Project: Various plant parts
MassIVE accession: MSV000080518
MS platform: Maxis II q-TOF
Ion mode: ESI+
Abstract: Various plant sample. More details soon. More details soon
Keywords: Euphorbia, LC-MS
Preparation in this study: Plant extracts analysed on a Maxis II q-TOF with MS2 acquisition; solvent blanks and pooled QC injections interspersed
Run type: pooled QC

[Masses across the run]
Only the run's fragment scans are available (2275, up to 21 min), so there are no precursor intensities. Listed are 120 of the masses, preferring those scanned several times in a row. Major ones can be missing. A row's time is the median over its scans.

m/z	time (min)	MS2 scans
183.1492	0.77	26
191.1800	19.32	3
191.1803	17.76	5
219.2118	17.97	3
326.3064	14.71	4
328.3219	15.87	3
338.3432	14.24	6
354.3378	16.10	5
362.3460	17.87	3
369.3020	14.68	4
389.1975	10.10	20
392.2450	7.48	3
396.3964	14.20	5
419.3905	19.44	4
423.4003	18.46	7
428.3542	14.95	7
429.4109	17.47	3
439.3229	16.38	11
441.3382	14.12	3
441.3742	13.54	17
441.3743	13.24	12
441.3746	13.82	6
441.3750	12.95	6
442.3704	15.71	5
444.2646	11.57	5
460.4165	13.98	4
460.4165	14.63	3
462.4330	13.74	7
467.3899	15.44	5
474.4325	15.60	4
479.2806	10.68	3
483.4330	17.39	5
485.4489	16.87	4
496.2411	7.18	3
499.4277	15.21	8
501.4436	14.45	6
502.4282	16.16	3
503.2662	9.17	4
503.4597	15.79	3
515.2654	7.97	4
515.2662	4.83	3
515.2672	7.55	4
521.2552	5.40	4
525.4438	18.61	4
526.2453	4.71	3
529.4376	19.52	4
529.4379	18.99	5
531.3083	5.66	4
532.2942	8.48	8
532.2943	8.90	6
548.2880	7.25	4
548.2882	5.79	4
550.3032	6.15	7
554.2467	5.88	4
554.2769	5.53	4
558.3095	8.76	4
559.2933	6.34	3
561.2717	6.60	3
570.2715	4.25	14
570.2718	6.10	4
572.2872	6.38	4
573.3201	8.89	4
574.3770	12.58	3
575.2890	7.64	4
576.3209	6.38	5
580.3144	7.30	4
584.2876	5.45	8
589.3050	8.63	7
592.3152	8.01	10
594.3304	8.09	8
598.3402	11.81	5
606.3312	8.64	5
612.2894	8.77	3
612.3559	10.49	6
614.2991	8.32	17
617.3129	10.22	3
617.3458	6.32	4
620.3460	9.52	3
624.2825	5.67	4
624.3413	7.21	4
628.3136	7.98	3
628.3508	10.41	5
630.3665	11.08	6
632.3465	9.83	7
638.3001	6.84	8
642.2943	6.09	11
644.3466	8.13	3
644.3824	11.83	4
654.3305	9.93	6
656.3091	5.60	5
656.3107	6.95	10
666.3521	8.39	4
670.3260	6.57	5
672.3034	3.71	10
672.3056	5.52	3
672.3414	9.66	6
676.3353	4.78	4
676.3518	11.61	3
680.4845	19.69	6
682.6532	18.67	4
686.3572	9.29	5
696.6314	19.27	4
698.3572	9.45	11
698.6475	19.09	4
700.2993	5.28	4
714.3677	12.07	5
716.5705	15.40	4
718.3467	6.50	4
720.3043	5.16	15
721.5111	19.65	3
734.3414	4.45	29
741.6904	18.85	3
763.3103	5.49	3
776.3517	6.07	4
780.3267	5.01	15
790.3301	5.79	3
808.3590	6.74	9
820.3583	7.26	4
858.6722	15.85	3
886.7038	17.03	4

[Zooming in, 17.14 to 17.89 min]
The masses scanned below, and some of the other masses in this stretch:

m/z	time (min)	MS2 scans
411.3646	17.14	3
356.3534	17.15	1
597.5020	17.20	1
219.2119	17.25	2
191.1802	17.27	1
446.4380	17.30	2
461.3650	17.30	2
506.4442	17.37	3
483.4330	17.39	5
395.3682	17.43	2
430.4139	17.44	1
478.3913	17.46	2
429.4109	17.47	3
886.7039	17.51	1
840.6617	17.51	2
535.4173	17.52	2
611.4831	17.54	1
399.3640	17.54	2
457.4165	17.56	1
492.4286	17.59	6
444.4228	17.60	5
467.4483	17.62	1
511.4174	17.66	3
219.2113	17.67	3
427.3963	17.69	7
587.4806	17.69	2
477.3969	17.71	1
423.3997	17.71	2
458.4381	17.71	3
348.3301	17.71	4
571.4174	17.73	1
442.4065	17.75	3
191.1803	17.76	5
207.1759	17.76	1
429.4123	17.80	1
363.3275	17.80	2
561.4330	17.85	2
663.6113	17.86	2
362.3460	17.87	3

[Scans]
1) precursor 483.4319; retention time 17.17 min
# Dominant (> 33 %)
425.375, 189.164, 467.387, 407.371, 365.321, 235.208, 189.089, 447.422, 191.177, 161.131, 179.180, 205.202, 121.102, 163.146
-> Best ion formula, uncertain: C32H55N2O+. This ion alone may not settle the call.
Annotated peaks: 425.375 C30H49O+ (loss of C2H6N2); 407.371 C30H47+ (loss of C2H8N2O); 365.321 C27H41+; 189.164 C14H21+; 179.180 C13H23+; 163.146 C12H19+; 161.131 C12H17+; 121.102 C9H13+

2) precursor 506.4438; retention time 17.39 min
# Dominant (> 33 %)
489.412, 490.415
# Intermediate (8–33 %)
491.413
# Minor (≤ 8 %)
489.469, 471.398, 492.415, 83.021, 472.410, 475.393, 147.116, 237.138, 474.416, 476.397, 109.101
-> Neutral losses: NH3 to 489.412. Tentative formulas, best first: C28H60NO6+ 0.24. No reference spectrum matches.

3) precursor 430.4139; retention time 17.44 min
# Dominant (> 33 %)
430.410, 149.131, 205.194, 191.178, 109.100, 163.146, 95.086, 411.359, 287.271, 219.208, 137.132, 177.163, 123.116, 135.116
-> Likely formula C30H52O ([M+H]+, ion C30H53O+). The selected precursor is its M+1 isotope peak.

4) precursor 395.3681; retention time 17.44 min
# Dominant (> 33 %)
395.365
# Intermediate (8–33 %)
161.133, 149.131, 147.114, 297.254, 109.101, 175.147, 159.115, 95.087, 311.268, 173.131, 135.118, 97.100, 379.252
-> Best ion formula, uncertain: C29H47+.
Annotated peaks: 395.365 precursor; 297.254 C22H33+ (loss of C7H14); 175.147 C13H19+; 173.131 C13H17+; 161.133 C12H17+; 159.115 C12H15+; 149.131 C11H17+; 135.118 C10H15+; 109.101 C8H13+; 97.100 C7H13+

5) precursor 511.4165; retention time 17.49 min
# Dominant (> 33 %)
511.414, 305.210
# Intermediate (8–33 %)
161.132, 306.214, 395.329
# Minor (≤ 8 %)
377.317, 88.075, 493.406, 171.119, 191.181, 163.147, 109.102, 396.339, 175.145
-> Best ion formula, uncertain: C34H55O3+. A better scan would help confirm this.
Annotated peaks: 511.414 precursor; 493.406 C34H53O2+ (loss of H2O); 395.329 C28H43O+; 377.317 C28H41+; 305.210 C19H29O3+; 191.181 C14H23+; 163.147 C12H19+; 161.132 C12H17+; 109.102 C8H13+

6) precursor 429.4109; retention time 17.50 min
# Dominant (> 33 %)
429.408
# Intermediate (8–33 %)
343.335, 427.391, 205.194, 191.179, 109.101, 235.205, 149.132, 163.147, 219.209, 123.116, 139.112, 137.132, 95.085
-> Best ion formula, uncertain: C30H53O+. This ion alone may not settle the call.
Annotated peaks: 429.408 precursor; 343.335 C25H43+ (loss of C5H10O); 235.205 C16H27O+; 219.209 C16H27+; 205.194 C15H25+; 191.179 C14H23+; 163.147 C12H19+; 149.132 C11H17+; 139.112 C9H15O+; 137.132 C10H17+; 123.116 C9H15+; 109.101 C8H13+; 95.085 C7H11+

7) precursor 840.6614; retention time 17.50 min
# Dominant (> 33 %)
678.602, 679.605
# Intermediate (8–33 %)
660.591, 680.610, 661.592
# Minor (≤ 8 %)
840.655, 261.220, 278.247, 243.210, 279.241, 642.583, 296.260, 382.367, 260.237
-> Probably HexCer 42:3;O4, C48H89NO10, as [M+H]+.
Annotated peaks: 840.655 precursor; 678.602 C42H80NO5+; 660.591 C42H78NO4+

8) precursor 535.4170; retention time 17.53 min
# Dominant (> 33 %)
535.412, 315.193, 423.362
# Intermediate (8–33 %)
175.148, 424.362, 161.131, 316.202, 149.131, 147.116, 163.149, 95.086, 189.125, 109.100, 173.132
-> By mass alone: 163.149 C12H19+. No formula scored well. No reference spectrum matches.

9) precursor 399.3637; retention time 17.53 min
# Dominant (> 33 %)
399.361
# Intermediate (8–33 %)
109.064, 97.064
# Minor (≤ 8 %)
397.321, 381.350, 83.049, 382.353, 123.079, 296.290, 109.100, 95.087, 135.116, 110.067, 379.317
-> Likely formula C28H46O ([M+H]+, ion C28H47O+). A better scan would help confirm this.
Annotated peaks: 399.361 precursor; 381.350 C28H45+ (loss of H2O); 135.116 C10H15+; 123.079 C8H11O+; 109.100 C8H13+; 109.064 C7H9O+; 97.064 C6H9O+; 95.087 C7H11+; 83.049 C5H7O+
Possible structures for C28H46O [M+H]+ (probability): campest-4-en-3-one, CC(C)C(C)CCC(C)C1CCC2C3CCC4=CC(=O)CCC4(C)C3CCC12C 43%; CCC(C)CCCC(C)C1CCC2C3CCC4=CC(=O)CCC4(C)C3CCC12C 9%; CCC(CCCC1CCC2C3CCC4=CC(=O)CCC4(C)C3CCC12C)C(C)C 4%; CC(C)CCCC(C)C1CCC2C3C(C)CC4=CC(=O)CCC4(C)C3CCC12C 4%; CC(C)CCCC(C)C1CCC2C3CC(C)C4=CC(=O)CCC4(C)C3CCC12C 4%; not listed 36%

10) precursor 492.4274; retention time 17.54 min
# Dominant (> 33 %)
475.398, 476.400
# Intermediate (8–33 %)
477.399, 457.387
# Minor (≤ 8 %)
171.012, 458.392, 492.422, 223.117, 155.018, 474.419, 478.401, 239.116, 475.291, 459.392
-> Neutral losses: NH3 to 475.398. No formula scored well. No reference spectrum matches.

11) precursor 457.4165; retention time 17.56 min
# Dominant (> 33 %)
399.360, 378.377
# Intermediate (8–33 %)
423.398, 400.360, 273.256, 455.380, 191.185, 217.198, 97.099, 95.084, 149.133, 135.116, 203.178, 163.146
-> By mass alone: 149.133 C11H17+. No formula scored well. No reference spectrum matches.

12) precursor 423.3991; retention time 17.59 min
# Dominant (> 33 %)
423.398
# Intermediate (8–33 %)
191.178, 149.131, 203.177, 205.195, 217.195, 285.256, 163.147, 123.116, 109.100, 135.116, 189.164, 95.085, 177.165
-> Best ion formula, uncertain: C31H51+.
Annotated peaks: 423.398 precursor; 285.256 C21H33+; 217.195 C16H25+; 205.195 C15H25+; 203.177 C15H23+; 191.178 C14H23+; 189.164 C14H21+; 177.165 C13H21+; 163.147 C12H19+; 149.131 C11H17+; 135.116 C10H15+; 123.116 C9H15+; 109.100 C8H13+; 95.085 C7H11+

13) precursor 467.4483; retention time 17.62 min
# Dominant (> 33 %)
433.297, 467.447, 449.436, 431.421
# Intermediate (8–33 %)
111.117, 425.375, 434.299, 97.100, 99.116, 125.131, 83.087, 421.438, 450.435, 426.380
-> Neutral losses: H2O to 449.436, CH2O2 to 421.438. By mass alone: 125.131 C9H17+, 111.117 C8H15+, 99.116 C7H15+, 97.100 C7H13+, 83.087 C6H11+. No formula scored well. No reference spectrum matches.

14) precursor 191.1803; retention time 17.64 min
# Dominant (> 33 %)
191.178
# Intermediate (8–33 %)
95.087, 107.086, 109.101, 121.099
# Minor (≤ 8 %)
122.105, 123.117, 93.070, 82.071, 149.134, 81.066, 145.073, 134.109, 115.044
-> Best ion formula, uncertain: C14H23+.
Annotated peaks: 191.178 precursor; 149.134 C11H17+ (loss of C3H6); 123.117 C9H15+ (loss of C5H8); 109.101 C8H13+ (loss of C6H10); 107.086 C8H11+ (loss of C6H12); 95.087 C7H11+ (loss of C7H12); 93.070 C7H9+ (loss of C7H14)

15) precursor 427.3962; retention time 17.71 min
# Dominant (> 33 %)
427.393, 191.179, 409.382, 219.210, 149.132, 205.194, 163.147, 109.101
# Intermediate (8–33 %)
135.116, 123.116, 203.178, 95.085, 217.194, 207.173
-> Ion formula C30H51O+; adduct and structure open. A better scan would help confirm this.
Annotated peaks: 427.393 precursor; 409.382 C30H49+ (loss of H2O); 219.210 C16H27+; 217.194 C16H25+; 207.173 C14H23O+; 205.194 C15H25+; 203.178 C15H23+; 191.179 C14H23+; 163.147 C12H19+; 149.132 C11H17+; 135.116 C10H15+; 123.116 C9H15+; 109.101 C8H13+; 95.085 C7H11+

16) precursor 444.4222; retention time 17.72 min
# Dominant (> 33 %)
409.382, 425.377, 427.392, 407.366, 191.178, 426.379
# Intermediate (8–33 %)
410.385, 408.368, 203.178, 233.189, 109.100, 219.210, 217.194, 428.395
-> Likely formula C30H50O ([M+NH4]+, ion C30H54NO+).
Annotated peaks: 427.392 C30H51O+ (loss of NH3); 409.382 C30H49+ (loss of H2O + NH3); 233.189 C16H25O+; 219.210 C16H27+; 217.194 C16H25+; 203.178 C15H23+; 191.178 C14H23+; 109.100 C8H13+

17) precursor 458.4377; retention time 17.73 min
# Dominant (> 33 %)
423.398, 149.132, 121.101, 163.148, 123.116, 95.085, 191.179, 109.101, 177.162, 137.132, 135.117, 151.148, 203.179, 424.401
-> Likely formula C31H52O ([M+NH4]+, ion C31H56NO+). A better scan would help confirm this.
Annotated peaks: 423.398 C31H51+ (loss of H2O + NH3); 203.179 C15H23+; 191.179 C14H23+; 177.162 C13H21+; 163.148 C12H19+; 151.148 C11H19+; 149.132 C11H17+; 137.132 C10H17+; 135.117 C10H15+; 123.116 C9H15+; 121.101 C9H13+; 109.101 C8H13+; 95.085 C7H11+

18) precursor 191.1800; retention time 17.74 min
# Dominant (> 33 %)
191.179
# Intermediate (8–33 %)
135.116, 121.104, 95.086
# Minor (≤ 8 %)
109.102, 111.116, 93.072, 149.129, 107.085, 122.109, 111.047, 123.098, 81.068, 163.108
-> Ion formula C14H23+; adduct and structure open. A better scan would help confirm this.
Annotated peaks: 191.179 precursor; 135.116 C10H15+ (loss of C4H8); 111.116 C8H15+ (loss of C6H8); 109.102 C8H13+ (loss of C6H10); 107.085 C8H11+ (loss of C6H12); 95.086 C7H11+ (loss of C7H12)

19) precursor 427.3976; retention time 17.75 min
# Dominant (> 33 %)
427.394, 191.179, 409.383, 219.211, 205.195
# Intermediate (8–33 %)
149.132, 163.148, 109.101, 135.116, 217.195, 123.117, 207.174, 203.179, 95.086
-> Likely formula C30H50O ([M+H]+, ion C30H51O+). A better scan would help confirm this.
Annotated peaks: 427.394 precursor; 409.383 C30H49+ (loss of H2O); 219.211 C16H27+; 217.195 C16H25+; 207.174 C14H23O+; 205.195 C15H25+; 203.179 C15H23+; 191.179 C14H23+; 163.148 C12H19+; 149.132 C11H17+; 135.116 C10H15+; 123.117 C9H15+; 109.101 C8H13+; 95.086 C7H11+

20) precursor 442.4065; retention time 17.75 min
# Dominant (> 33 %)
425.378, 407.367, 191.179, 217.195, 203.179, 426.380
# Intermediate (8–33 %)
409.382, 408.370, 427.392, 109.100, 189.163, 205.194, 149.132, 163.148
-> Likely formula C30H48O ([M+NH4]+, ion C30H52NO+). A better scan would help confirm this.
Annotated peaks: 425.378 C30H49O+ (loss of NH3); 407.367 C30H47+ (loss of H2O + NH3); 217.195 C16H25+; 205.194 C15H25+; 203.179 C15H23+; 191.179 C14H23+; 189.163 C14H21+; 163.148 C12H19+; 149.132 C11H17+; 109.100 C8H13+

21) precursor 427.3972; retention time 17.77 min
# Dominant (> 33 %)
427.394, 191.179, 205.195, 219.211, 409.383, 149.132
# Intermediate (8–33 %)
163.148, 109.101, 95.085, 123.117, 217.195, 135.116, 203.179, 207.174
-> Ion formula C30H51O+; adduct and structure open. A better scan would help confirm this.
Annotated peaks: 427.394 precursor; 409.383 C30H49+ (loss of H2O); 219.211 C16H27+; 217.195 C16H25+; 207.174 C14H23O+; 205.195 C15H25+; 203.179 C15H23+; 191.179 C14H23+; 163.148 C12H19+; 149.132 C11H17+; 135.116 C10H15+; 123.117 C9H15+; 109.101 C8H13+; 95.085 C7H11+

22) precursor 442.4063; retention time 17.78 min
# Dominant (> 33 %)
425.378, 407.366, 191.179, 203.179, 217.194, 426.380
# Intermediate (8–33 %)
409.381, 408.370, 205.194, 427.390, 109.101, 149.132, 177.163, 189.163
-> Likely formula C30H48O ([M+NH4]+, ion C30H52NO+). A better scan would help confirm this.
Annotated peaks: 425.378 C30H49O+ (loss of NH3); 407.366 C30H47+ (loss of H2O + NH3); 217.194 C16H25+; 205.194 C15H25+; 203.179 C15H23+; 191.179 C14H23+; 189.163 C14H21+; 177.163 C13H21+; 149.132 C11H17+; 109.101 C8H13+

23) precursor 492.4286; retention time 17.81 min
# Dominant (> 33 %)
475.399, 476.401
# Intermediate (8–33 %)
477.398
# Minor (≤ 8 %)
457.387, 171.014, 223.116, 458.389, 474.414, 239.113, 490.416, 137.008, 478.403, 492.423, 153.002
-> Neutral losses: NH3 to 475.399. Tentative formulas, best first: C27H58NO6+ 0.35. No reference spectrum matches.

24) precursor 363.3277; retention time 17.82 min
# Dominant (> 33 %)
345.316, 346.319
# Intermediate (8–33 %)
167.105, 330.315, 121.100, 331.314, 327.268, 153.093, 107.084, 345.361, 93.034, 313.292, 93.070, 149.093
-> Best ion formula, uncertain: C24H43O2+. A better scan would help confirm this.
Annotated peaks: 345.316 C24H41O+ (loss of H2O); 313.292 C23H37+; 167.105 C10H15O2+; 153.093 C9H13O2+; 121.100 C9H13+; 107.084 C8H11+; 93.070 C7H9+; 93.034 C6H5O+

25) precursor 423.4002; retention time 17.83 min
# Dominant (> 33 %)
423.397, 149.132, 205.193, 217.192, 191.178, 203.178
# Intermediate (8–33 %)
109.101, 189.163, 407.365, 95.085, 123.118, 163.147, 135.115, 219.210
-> Elutes with scan 17, and together they fit one molecule, C31H52O, as [M+NH4]+ there and [M+H-H2O]+ here. So this ion is probably C31H51+.
Annotated peaks: 423.397 precursor; 407.365 C30H47+ (loss of CH4); 219.210 C16H27+; 217.192 C16H25+; 205.193 C15H25+; 203.178 C15H23+; 191.178 C14H23+; 189.163 C14H21+; 163.147 C12H19+; 149.132 C11H17+; 135.115 C10H15+; 123.118 C9H15+; 109.101 C8H13+; 95.085 C7H11+

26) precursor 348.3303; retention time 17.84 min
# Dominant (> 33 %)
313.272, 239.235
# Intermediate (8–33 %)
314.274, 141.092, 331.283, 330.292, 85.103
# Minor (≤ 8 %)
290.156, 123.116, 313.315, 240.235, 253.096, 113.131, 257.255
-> By mass alone: 113.131 C8H17+, 85.103 C6H13+. No formula scored well. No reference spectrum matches.

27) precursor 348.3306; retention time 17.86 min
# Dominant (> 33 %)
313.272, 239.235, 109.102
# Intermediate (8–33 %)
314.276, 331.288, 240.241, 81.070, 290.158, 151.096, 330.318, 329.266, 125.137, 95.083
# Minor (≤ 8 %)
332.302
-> By mass alone: 109.102 C8H13+. No formula scored well. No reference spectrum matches.

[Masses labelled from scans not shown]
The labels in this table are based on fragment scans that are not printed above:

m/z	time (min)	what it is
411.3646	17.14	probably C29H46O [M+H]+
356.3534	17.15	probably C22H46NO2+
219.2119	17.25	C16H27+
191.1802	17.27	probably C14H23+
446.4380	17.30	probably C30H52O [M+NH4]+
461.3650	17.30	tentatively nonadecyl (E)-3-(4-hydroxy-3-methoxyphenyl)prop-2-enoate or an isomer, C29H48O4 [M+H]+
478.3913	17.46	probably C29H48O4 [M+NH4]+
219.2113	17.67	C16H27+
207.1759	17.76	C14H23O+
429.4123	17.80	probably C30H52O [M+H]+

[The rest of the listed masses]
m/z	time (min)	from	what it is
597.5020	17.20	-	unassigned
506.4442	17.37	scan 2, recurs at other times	unassigned (perhaps background, or a peak's tail)
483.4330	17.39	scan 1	tentatively C32H55N2O+
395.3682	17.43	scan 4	tentatively C29H47+
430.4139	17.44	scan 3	perhaps an isotope peak of C30H53O+
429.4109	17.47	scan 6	tentatively C30H53O+
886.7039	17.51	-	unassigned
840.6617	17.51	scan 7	likely HexCer 42:3;O4, C48H89NO10 [M+H]+
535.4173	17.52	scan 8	unassigned
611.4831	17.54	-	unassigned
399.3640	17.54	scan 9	probably C28H46O [M+H]+
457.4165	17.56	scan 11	unassigned
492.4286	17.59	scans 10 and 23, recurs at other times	unassigned (perhaps background, or a peak's tail)
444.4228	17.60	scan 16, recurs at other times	probably C30H50O [M+NH4]+ (perhaps background, or a peak's tail)
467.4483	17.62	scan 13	unassigned
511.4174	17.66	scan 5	tentatively C34H55O3+
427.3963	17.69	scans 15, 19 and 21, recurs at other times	probably C30H50O [M+H]+ (perhaps background, or a peak's tail)
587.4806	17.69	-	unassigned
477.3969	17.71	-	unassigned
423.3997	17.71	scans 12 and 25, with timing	probably [M+H-H2O]+ of the molecule that gives 458.4381 (C31H52O)
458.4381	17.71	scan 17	probably C31H52O [M+NH4]+
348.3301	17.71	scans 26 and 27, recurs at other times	unassigned (perhaps background, or a peak's tail)
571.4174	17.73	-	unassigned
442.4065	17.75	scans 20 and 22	probably C30H48O [M+NH4]+
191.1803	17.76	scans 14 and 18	tentatively C14H23+
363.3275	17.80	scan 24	tentatively C24H43O2+
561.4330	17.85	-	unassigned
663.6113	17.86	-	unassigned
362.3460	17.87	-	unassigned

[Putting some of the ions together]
- At 17.71 min, 2 masses probably come from one molecule, C31H52O: 458.4381 [M+NH4]+ and 423.3997 [M+H-H2O]+.